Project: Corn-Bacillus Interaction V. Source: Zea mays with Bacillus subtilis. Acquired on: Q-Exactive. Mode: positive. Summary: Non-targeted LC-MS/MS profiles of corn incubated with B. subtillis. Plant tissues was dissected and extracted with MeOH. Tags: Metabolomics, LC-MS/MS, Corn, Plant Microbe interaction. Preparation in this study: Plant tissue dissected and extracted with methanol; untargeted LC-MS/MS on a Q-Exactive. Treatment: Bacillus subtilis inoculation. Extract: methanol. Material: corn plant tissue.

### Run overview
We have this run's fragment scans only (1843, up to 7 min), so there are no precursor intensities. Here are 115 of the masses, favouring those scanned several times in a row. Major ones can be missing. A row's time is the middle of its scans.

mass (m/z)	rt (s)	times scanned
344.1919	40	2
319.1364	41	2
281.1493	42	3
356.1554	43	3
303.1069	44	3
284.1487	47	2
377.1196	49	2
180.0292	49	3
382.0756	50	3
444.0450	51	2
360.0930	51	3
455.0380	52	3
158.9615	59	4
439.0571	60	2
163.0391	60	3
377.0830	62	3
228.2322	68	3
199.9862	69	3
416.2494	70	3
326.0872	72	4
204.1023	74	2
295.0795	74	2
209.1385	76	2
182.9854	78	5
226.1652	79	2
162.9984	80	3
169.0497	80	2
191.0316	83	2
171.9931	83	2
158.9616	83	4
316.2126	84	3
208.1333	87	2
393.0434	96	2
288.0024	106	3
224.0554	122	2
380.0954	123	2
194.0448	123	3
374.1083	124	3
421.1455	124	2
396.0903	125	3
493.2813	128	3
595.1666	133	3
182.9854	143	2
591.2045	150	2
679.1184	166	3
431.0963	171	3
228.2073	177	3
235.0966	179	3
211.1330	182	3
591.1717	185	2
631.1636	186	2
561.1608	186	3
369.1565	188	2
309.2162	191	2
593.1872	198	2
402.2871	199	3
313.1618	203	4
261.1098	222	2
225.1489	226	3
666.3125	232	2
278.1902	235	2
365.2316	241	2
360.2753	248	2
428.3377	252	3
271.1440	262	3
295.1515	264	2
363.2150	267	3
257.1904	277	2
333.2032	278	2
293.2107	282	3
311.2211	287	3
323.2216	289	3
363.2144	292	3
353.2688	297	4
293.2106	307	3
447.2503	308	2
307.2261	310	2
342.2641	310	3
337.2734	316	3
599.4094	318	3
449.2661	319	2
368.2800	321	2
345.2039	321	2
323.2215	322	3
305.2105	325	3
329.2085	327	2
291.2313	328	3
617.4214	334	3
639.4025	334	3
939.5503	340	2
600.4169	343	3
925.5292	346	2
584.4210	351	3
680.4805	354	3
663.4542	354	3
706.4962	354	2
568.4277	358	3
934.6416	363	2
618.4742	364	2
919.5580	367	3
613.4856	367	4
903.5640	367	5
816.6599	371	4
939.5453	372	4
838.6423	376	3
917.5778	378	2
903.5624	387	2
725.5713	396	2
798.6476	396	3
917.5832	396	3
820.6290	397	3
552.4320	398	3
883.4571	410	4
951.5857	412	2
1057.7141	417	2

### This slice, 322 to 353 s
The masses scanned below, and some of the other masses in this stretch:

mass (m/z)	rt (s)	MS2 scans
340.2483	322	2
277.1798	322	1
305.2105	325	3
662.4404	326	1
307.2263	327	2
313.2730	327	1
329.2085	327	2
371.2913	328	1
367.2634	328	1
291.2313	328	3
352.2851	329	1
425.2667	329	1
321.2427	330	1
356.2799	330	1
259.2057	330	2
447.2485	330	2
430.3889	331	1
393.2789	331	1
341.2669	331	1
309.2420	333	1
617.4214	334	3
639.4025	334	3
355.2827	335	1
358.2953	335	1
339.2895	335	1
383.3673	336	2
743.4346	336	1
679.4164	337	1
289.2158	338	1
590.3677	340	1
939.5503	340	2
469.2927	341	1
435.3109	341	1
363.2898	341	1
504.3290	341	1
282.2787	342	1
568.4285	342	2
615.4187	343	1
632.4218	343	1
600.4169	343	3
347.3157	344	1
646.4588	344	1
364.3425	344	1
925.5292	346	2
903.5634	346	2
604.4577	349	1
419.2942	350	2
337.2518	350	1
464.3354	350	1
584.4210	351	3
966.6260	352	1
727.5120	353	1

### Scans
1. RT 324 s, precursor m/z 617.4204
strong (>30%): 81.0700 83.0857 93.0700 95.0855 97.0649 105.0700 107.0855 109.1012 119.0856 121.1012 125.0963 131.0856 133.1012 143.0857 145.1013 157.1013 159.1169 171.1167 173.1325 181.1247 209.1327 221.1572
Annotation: Ion C40H57O5+, likely [M+H]+ of C40H56O5; structure open. Likely class: Prenol lipids.
Fragment ions:
- 209.1327 C16H17+
- 173.1325 C13H17+
- 171.1167 C13H15+
- 159.1169 C12H15+
- 157.1013 C12H13+
- 145.1013 C11H13+
- 143.0857 C11H11+
- 133.1012 C10H13+
- 131.0856 C10H11+
- 125.0963 C8H13O+
- 121.1012 C9H13+
- 119.0856 C9H11+
- 109.1012 C8H13+
- 107.0855 C8H11+
- 105.0700 C8H9+
- 97.0649 C6H9O+
- 95.0855 C7H11+
- 93.0700 C7H9+
- 83.0857 C6H11+
- 81.0700 C6H9+

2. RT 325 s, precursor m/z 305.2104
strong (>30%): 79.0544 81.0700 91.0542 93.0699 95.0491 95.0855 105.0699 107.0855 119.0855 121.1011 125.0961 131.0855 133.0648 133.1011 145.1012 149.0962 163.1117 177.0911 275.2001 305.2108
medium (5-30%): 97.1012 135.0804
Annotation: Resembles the [M+H-H2O]+ spectrum of FA 18:3;O2 (m/z 293.2111); the precursor differs by +C. (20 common, 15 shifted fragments) Ion formula C19H29O3+. The link is tentative.
Fragment ions:
- 305.2108 precursor
- 275.2001 C18H27O2+ (loss of CH2O)
- 163.1117 C11H15O+
- 149.0962 C10H13O+
- 145.1012 C11H13+
- 135.0804 C9H11O+
- 133.1011 C10H13+
- 133.0648 C9H9O+
- 131.0855 C10H11+
- 125.0961 C8H13O+
- 121.1011 C9H13+
- 119.0855 C9H11+
- 107.0855 C8H11+
- 105.0699 C8H9+
- 97.1012 C7H13+
- 95.0855 C7H11+
- 95.0491 C6H7O+
- 93.0699 C7H9+
- 91.0542 C7H7+
- 81.0700 C6H9+
- 79.0544 C6H7+

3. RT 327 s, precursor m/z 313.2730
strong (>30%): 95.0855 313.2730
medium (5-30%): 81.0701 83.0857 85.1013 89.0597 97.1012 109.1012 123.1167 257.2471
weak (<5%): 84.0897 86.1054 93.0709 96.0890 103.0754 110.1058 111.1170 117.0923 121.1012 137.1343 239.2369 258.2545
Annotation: Probably MG 16:0, C19H38O4, as [M+H-H2O]+.
Fragment ions:
- 313.2730 precursor
- 257.2471 C16H33O2+ (loss of C3H4O)
- 239.2369 C16H31O+ (loss of C3H6O2)
- 123.1167 C9H15+
- 121.1012 C9H13+
- 111.1170 C8H15+
- 109.1012 C8H13+
- 103.0754 C5H11O2+
- 97.1012 C7H13+
- 95.0855 C7H11+
- 93.0709 C7H9+
- 85.1013 C6H13+
- 83.0857 C6H11+
- 81.0701 C6H9+

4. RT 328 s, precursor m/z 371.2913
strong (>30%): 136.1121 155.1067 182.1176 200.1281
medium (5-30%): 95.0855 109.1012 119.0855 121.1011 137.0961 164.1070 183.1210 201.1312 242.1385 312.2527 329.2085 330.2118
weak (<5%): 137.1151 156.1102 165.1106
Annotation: Ion C20H39N2O4+, likely [M+NH4]+ of C20H35NO4; structure open. Likely class: Fatty Acyls.
Fragment ions:
- 312.2527 C18H34NO3+ (loss of C2H5NO)
- 242.1385 C12H20NO4+
- 200.1281 C10H18NO3+
- 182.1176 C10H16NO2+
- 164.1070 C10H14NO+
- 155.1067 C9H15O2+
- 137.0961 C9H13O+
- 136.1121 C9H14N+
- 121.1011 C9H13+
- 119.0855 C9H11+
- 109.1012 C8H13+
- 95.0855 C7H11+

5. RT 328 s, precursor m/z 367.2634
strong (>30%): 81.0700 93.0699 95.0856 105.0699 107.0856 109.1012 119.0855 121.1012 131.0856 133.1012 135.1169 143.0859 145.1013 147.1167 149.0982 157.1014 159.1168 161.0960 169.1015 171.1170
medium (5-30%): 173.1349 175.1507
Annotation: Ion formula C25H35O2+; adduct and structure open. Likely class: Prenol lipids.
Candidates, with the chance of each:
- CC(C=O)=CC=CC=C(C)C=CC=C(C)C=CC1C(C)=CC(O)CC1(C)C as [M+H]+: 0.19
- CC(C=O)=CC=CC=C(C)C=CC=C(C)C=CC1(O)C(C)(C)CCCC1(C)O as [M+H-H2O]+: 0.08
- not listed: 0.73
Fragment ions:
- 171.1170 C13H15+
- 169.1015 C13H13+
- 161.0960 C11H13O+
- 159.1168 C12H15+
- 157.1014 C12H13+
- 147.1167 C11H15+
- 145.1013 C11H13+
- 143.0859 C11H11+
- 135.1169 C10H15+
- 133.1012 C10H13+
- 131.0856 C10H11+
- 121.1012 C9H13+
- 119.0855 C9H11+
- 109.1012 C8H13+
- 107.0856 C8H11+
- 105.0699 C8H9+
- 95.0856 C7H11+
- 93.0699 C7H9+
- 81.0700 C6H9+

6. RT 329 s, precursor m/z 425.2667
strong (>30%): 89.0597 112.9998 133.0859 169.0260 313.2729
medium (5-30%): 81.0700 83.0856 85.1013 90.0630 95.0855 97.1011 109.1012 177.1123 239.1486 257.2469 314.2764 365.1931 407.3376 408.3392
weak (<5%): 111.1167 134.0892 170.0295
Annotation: [M+H]+ of C20H41O7P; a weak lead is CCCCCCCCCCCCCCCC(=O)OCC(O)COP(=O)(O)OC or something close to it. Likely class: Glycerophospholipids.
Fragment ions:
- 313.2729 C19H37O3+
- 257.2469 C16H33O2+
- 177.1123 C8H17O4+
- 169.0260 C4H10O5P+
- 133.0859 C6H13O3+
- 112.9998 CH6O4P+
- 111.1167 C8H15+
- 109.1012 C8H13+
- 97.1011 C7H13+
- 95.0855 C7H11+
- 89.0597 C4H9O2+
- 85.1013 C6H13+
- 83.0856 C6H11+
- 81.0700 C6H9+

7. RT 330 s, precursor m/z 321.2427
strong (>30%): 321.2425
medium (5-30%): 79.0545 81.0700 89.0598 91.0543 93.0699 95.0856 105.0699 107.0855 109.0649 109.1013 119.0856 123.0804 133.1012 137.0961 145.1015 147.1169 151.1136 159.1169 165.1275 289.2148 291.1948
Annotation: Ion C20H33O3+, likely [M+H]+ of C20H32O3; structure open.
Fragment ions:
- 321.2425 precursor
- 291.1948 C18H27O3+ (loss of C2H6)
- 165.1275 C11H17O+
- 159.1169 C12H15+
- 147.1169 C11H15+
- 145.1015 C11H13+
- 137.0961 C9H13O+
- 133.1012 C10H13+
- 123.0804 C8H11O+
- 119.0856 C9H11+
- 109.1013 C8H13+
- 109.0649 C7H9O+
- 107.0855 C8H11+
- 105.0699 C8H9+
- 95.0856 C7H11+
- 93.0699 C7H9+
- 91.0543 C7H7+
- 81.0700 C6H9+
- 79.0545 C6H7+

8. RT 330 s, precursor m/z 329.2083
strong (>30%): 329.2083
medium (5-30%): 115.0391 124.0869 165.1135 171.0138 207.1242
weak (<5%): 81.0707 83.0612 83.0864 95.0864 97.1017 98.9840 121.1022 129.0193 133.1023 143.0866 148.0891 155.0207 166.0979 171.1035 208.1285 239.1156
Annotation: Ion formula C19H30NaO3+; adduct and structure open. Another ion of the same compound would help confirm this.

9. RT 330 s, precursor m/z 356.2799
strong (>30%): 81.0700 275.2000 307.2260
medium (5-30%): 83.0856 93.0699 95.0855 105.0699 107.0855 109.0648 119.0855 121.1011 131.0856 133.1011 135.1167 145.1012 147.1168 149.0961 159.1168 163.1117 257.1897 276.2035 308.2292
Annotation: Ion C20H38NO4+, likely [M+NH4]+ of C20H34O4; structure open.
Fragment ions:
- 307.2260 C19H31O3+
- 275.2000 C18H27O2+
- 257.1897 C18H25O+
- 163.1117 C11H15O+
- 159.1168 C12H15+
- 149.0961 C10H13O+
- 147.1168 C11H15+
- 145.1012 C11H13+
- 135.1167 C10H15+
- 133.1011 C10H13+
- 131.0856 C10H11+
- 121.1011 C9H13+
- 119.0855 C9H11+
- 109.0648 C7H9O+
- 107.0855 C8H11+
- 105.0699 C8H9+
- 95.0855 C7H11+
- 93.0699 C7H9+
- 83.0856 C6H11+
- 81.0700 C6H9+

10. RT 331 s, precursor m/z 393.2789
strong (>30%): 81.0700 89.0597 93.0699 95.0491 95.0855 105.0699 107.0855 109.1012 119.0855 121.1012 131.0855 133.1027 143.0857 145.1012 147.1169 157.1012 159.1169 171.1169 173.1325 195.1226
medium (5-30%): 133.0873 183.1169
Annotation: Ion C27H37O2+, likely [M+H]+ of C27H36O2; structure open. Likely class: Prenol lipids.
Candidates for C27H36O2 [M+H]+, with the chance of each:
- 3-hydroxy-10'-apo-alpha-carotenal, CC(C=CC=O)=CC=CC=C(C)C=CC=C(C)C=CC1C(C)=CC(O)CC1(C)C: 0.37
- not listed: 0.63
Fragment ions:
- 183.1169 C14H15+
- 173.1325 C13H17+
- 171.1169 C13H15+
- 159.1169 C12H15+
- 157.1012 C12H13+
- 147.1169 C11H15+
- 145.1012 C11H13+
- 143.0857 C11H11+
- 131.0855 C10H11+
- 121.1012 C9H13+
- 119.0855 C9H11+
- 109.1012 C8H13+
- 107.0855 C8H11+
- 105.0699 C8H9+
- 95.0855 C7H11+
- 95.0491 C6H7O+
- 93.0699 C7H9+
- 81.0700 C6H9+

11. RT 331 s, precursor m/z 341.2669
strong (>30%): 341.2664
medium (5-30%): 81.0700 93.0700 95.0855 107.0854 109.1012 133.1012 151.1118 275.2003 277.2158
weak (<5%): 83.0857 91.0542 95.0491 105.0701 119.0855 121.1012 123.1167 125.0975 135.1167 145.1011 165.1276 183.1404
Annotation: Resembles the [M+H-H2O]+ spectrum of FA 18:2;O3 (m/z 311.2217); the precursor differs by +C2H6. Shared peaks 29, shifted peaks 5. Ion formula C20H37O4+. Treat the relationship as a lead only.
Fragment ions:
- 341.2664 precursor
- 275.2003 C18H27O2+
- 165.1276 C11H17O+
- 151.1118 C10H15O+
- 145.1011 C11H13+
- 135.1167 C10H15+
- 133.1012 C10H13+
- 123.1167 C9H15+
- 121.1012 C9H13+
- 119.0855 C9H11+
- 109.1012 C8H13+
- 107.0854 C8H11+
- 105.0701 C8H9+
- 95.0855 C7H11+
- 95.0491 C6H7O+
- 93.0700 C7H9+
- 91.0542 C7H7+
- 83.0857 C6H11+
- 81.0700 C6H9+

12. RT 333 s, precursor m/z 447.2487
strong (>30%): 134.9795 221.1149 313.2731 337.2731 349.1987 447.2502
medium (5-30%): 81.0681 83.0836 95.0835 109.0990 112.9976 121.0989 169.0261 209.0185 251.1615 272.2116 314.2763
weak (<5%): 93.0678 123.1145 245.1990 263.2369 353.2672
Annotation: Appears at about the same time as scan 6, and the two masses fit one molecule, C20H41O7P, as [M+H]+ there and [M+Na]+ here. That would make the ion C20H41NaO7P+.

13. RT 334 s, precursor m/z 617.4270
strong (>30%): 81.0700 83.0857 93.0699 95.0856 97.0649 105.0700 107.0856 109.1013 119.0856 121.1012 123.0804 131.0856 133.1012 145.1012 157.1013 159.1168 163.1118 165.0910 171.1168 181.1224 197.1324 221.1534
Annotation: Formula candidates: C33H61O10+, score 0.75. Top candidate: [M+H]+ of C33H60O10. Assuming C33H61O10+: assigned product ions: 221.1534 C14H21O2+, 197.1324 C15H17+, 181.1224 C11H17O2+, 171.1168 C13H15+, 165.0910 C10H13O2+, 163.1118 C11H15O+, 159.1168 C12H15+, 157.1013 C12H13+, 145.1012 C11H13+, 133.1012 C10H13+, 131.0856 C10H11+, 123.0804 C8H11O+, 121.1012 C9H13+, 119.0856 C9H11+, 109.1013 C8H13+, 107.0856 C8H11+, 105.0700 C8H9+, 97.0649 C6H9O+, 95.0856 C7H11+, 93.0699 C7H9+, 83.0857 C6H11+, 81.0700 C6H9+.

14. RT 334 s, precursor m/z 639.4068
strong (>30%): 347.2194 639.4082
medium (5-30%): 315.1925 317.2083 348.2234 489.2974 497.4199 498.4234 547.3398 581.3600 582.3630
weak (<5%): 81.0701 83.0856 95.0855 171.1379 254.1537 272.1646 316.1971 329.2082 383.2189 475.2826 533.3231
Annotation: Comes out with scan 1, and the two masses fit one molecule, C40H56O5, as [M+H]+ there and [M+Na]+ here. Without that clue: By mass alone: 83.0856 C6H11+, 81.0701 C6H9+.

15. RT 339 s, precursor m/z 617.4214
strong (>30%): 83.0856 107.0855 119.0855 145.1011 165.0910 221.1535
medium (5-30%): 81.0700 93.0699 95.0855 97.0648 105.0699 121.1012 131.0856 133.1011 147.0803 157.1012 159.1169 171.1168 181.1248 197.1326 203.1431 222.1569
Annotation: Ion C40H57O5+, likely [M+H]+ of C40H56O5; structure open. Likely class: Prenol lipids.
Fragment ions:
- 221.1535 C14H21O2+
- 203.1431 C14H19O+
- 197.1326 C15H17+
- 171.1168 C13H15+
- 165.0910 C10H13O2+
- 159.1169 C12H15+
- 157.1012 C12H13+
- 147.0803 C10H11O+
- 145.1011 C11H13+
- 133.1011 C10H13+
- 131.0856 C10H11+
- 121.1012 C9H13+
- 119.0855 C9H11+
- 107.0855 C8H11+
- 105.0699 C8H9+
- 97.0648 C6H9O+
- 95.0855 C7H11+
- 93.0699 C7H9+
- 83.0856 C6H11+
- 81.0700 C6H9+

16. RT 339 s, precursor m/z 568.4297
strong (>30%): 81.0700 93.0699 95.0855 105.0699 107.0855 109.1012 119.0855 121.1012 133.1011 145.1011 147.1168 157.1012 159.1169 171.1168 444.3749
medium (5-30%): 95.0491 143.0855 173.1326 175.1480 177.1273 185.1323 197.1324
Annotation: By mass alone: 173.1326 C13H17+, 171.1168 C13H15+, 159.1169 C12H15+, 157.1012 C12H13+, 147.1168 C11H15+, 145.1011 C11H13+, 143.0855 C11H11+, 133.1011 C10H13+, 121.1012 C9H13+, 119.0855 C9H11+, 109.1012 C8H13+, 107.0855 C8H11+, 105.0699 C8H9+, 95.0855 C7H11+, 95.0491 C6H7O+, 93.0699 C7H9+, 81.0700 C6H9+.

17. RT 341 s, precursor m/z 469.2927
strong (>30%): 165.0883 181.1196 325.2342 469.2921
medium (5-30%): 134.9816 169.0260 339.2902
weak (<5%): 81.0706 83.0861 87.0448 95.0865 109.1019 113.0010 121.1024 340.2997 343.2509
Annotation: Ion formula probably C22H46O8P+. Another ion of the same compound would help confirm this.

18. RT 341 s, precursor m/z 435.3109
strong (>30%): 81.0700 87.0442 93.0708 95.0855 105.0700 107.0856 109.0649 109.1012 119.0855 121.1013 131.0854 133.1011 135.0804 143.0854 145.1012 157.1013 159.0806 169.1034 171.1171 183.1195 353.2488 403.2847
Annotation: Ion formula C26H43O5+; adduct and structure open.
Fragment ions:
- 403.2847 C25H39O4+ (loss of CH4O)
- 353.2488 C24H33O2+
- 171.1171 C13H15+
- 159.0806 C11H11O+
- 157.1013 C12H13+
- 145.1012 C11H13+
- 143.0854 C11H11+
- 135.0804 C9H11O+
- 133.1011 C10H13+
- 131.0854 C10H11+
- 121.1013 C9H13+
- 119.0855 C9H11+
- 109.1012 C8H13+
- 109.0649 C7H9O+
- 107.0856 C8H11+
- 105.0700 C8H9+
- 95.0855 C7H11+
- 93.0708 C7H9+
- 87.0442 C4H7O2+
- 81.0700 C6H9+

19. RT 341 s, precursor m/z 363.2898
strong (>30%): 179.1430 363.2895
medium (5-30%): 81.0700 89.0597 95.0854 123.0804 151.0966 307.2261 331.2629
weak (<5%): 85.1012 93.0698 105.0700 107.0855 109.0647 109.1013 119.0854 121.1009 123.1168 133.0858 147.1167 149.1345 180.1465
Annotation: Ion formula C23H39O3+; adduct and structure open.
Candidates for C23H38O3 [M+H]+, with the chance of each:
- methyl 11-(3,4-dimethyl-5-pentylfuran-2-yl)undec-10-enoate, CCCCCc1oc(C=CCCCCCCCCC(=O)OC)c(C)c1C: 0.19
- not listed: 0.81
Fragment ions:
- 363.2895 precursor
- 331.2629 C22H35O2+ (loss of CH4O)
- 307.2261 C19H31O3+ (loss of C4H8)
- 179.1430 C12H19O+
- 147.1167 C11H15+
- 123.1168 C9H15+
- 123.0804 C8H11O+
- 121.1009 C9H13+
- 119.0854 C9H11+
- 109.1013 C8H13+
- 109.0647 C7H9O+
- 107.0855 C8H11+
- 105.0700 C8H9+
- 95.0854 C7H11+
- 93.0698 C7H9+
- 85.1012 C6H13+
- 81.0700 C6H9+

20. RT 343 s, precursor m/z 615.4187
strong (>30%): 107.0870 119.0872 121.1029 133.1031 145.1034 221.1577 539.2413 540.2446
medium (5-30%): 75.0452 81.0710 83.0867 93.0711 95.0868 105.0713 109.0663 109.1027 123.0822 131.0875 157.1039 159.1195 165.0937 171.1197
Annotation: Not annotated.

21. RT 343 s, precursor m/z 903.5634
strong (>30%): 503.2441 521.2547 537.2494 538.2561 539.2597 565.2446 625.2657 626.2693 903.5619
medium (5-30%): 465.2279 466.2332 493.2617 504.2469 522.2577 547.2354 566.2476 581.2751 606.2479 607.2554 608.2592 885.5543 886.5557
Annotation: Ion formula probably C55H75N4O7+. This scan alone may not settle the call.
Candidates for C55H74N4O7 [M+H]+, with the chance of each:
- C=Cc1c(C)c2cc3nc(c4c5nc(cc6[nH]c(cc1[nH]2)c(C)c6CC)C(C)=C5C(=O)OC4(O)C(=O)OC)C(CCC(=O)OCC=C(C)CCCC(C)CCCC(C)CCCC(C)C)C3C: 0.10
- not listed: 0.90
Fragment ions:
- 903.5619 precursor
- 885.5543 C55H73N4O6+ (loss of H2O)
- 625.2657 C35H37N4O7+
- 607.2554 C35H35N4O6+
- 606.2479 C37H36NO7+
- 581.2751 C34H37N4O5+
- 565.2446 C33H33N4O5+
- 538.2561 C29H36N3O7+
- 537.2494 C32H33N4O4+
- 466.2332 C26H32N3O5+

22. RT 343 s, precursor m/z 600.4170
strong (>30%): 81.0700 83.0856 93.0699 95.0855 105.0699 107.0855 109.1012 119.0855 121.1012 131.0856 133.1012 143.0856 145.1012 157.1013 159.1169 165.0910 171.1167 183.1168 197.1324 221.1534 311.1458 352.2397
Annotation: By mass alone: 171.1167 C13H15+, 159.1169 C12H15+, 157.1013 C12H13+, 145.1012 C11H13+, 143.0856 C11H11+, 133.1012 C10H13+, 131.0856 C10H11+, 121.1012 C9H13+, 119.0855 C9H11+, 109.1012 C8H13+, 107.0855 C8H11+, 105.0699 C8H9+, 95.0855 C7H11+, 93.0699 C7H9+, 83.0856 C6H11+, 81.0700 C6H9+.

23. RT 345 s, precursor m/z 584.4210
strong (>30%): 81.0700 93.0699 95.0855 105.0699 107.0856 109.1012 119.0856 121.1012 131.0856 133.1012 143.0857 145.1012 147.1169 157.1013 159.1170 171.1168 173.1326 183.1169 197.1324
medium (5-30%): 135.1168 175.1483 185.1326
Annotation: Formula candidates: C38H54N3O2+, score 0.27. By mass alone: 173.1326 C13H17+, 171.1168 C13H15+, 159.1170 C12H15+, 157.1013 C12H13+, 147.1169 C11H15+, 145.1012 C11H13+, 143.0857 C11H11+, 135.1168 C10H15+, 133.1012 C10H13+, 131.0856 C10H11+, 121.1012 C9H13+, 119.0856 C9H11+, 109.1012 C8H13+, 107.0856 C8H11+, 105.0699 C8H9+, 95.0855 C7H11+, 93.0699 C7H9+, 81.0700 C6H9+.

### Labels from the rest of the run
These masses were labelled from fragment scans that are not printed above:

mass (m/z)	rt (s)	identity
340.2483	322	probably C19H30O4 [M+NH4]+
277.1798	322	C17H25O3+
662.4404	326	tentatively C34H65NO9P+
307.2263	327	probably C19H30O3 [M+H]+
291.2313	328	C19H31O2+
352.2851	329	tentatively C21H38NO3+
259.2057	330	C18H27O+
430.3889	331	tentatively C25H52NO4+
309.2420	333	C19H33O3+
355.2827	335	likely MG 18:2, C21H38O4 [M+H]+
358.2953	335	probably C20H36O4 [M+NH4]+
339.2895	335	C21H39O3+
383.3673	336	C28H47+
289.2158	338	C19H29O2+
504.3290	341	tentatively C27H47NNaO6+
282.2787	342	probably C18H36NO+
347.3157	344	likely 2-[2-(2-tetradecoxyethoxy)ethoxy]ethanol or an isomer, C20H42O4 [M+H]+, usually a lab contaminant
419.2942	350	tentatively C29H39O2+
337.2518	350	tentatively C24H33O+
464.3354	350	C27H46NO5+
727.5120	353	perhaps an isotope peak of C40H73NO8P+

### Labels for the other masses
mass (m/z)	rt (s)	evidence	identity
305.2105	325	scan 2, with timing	probably [M+H-H2O]+ of the molecule that gives 340.2483 (C19H30O4)
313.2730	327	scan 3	likely MG 16:0, C19H38O4 [M+H-H2O]+
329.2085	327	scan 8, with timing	probably [M+Na]+ of the molecule that gives 307.2263 (C19H30O3)
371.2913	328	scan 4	probably C20H35NO4 [M+NH4]+
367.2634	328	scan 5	C25H35O2+
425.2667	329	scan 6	tentatively CCCCCCCCCCCCCCCC(=O)OCC(O)COP(=O)(O)OC or an isomer, C20H41O7P [M+H]+
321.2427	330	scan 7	probably C20H32O3 [M+H]+
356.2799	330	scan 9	probably C20H34O4 [M+NH4]+
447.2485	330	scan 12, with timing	probably [M+Na]+ of the molecule that gives 425.2667 (tentatively CCCCCCCCCCCCCCCC(=O)OCC(O)COP(=O)(O)OC or an isomer)
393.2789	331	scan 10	probably C27H36O2 [M+H]+
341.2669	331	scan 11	C20H37O4+
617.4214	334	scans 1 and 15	probably C40H56O5 [M+H]+
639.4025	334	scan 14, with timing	probably [M+Na]+ of the molecule that gives 617.4214 (C40H56O5)
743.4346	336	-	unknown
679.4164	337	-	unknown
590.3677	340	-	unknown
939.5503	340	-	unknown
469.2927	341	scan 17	tentatively C22H46O8P+
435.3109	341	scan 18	C26H43O5+
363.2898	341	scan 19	C23H39O3+
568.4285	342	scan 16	unknown
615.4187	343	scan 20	unknown
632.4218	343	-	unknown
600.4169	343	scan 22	unknown
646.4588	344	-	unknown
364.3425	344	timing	probably [M+NH4]+ of the molecule that gives 347.3157 (likely 2-[2-(2-tetradecoxyethoxy)ethoxy]ethanol or an isomer), usually a lab contaminant
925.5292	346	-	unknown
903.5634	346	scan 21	tentatively C55H75N4O7+
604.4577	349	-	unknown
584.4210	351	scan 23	unknown
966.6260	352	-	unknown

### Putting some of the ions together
- At 322 s, 2 masses probably come from one molecule, C19H30O4: 340.2483 [M+NH4]+ and 305.2105 [M+H-H2O]+.
- At 327 s, 2 masses probably come from one molecule, C19H30O3: 307.2263 [M+H]+ and 329.2085 [M+Na]+.
- At 329 s, 2 masses probably come from one molecule, tentatively CCCCCCCCCCCCCCCC(=O)OCC(O)COP(=O)(O)OC or an isomer (C20H41O7P): 425.2667 [M+H]+ and 447.2485 [M+Na]+.
- At 334 s, 2 masses probably come from one molecule, C40H56O5: 617.4214 [M+H]+ and 639.4025 [M+Na]+.
- At 344 s, 2 masses probably come from one molecule, likely 2-[2-(2-tetradecoxyethoxy)ethoxy]ethanol or an isomer (C20H42O4), usually a lab contaminant: 347.3157 [M+H]+ and 364.3425 [M+NH4]+.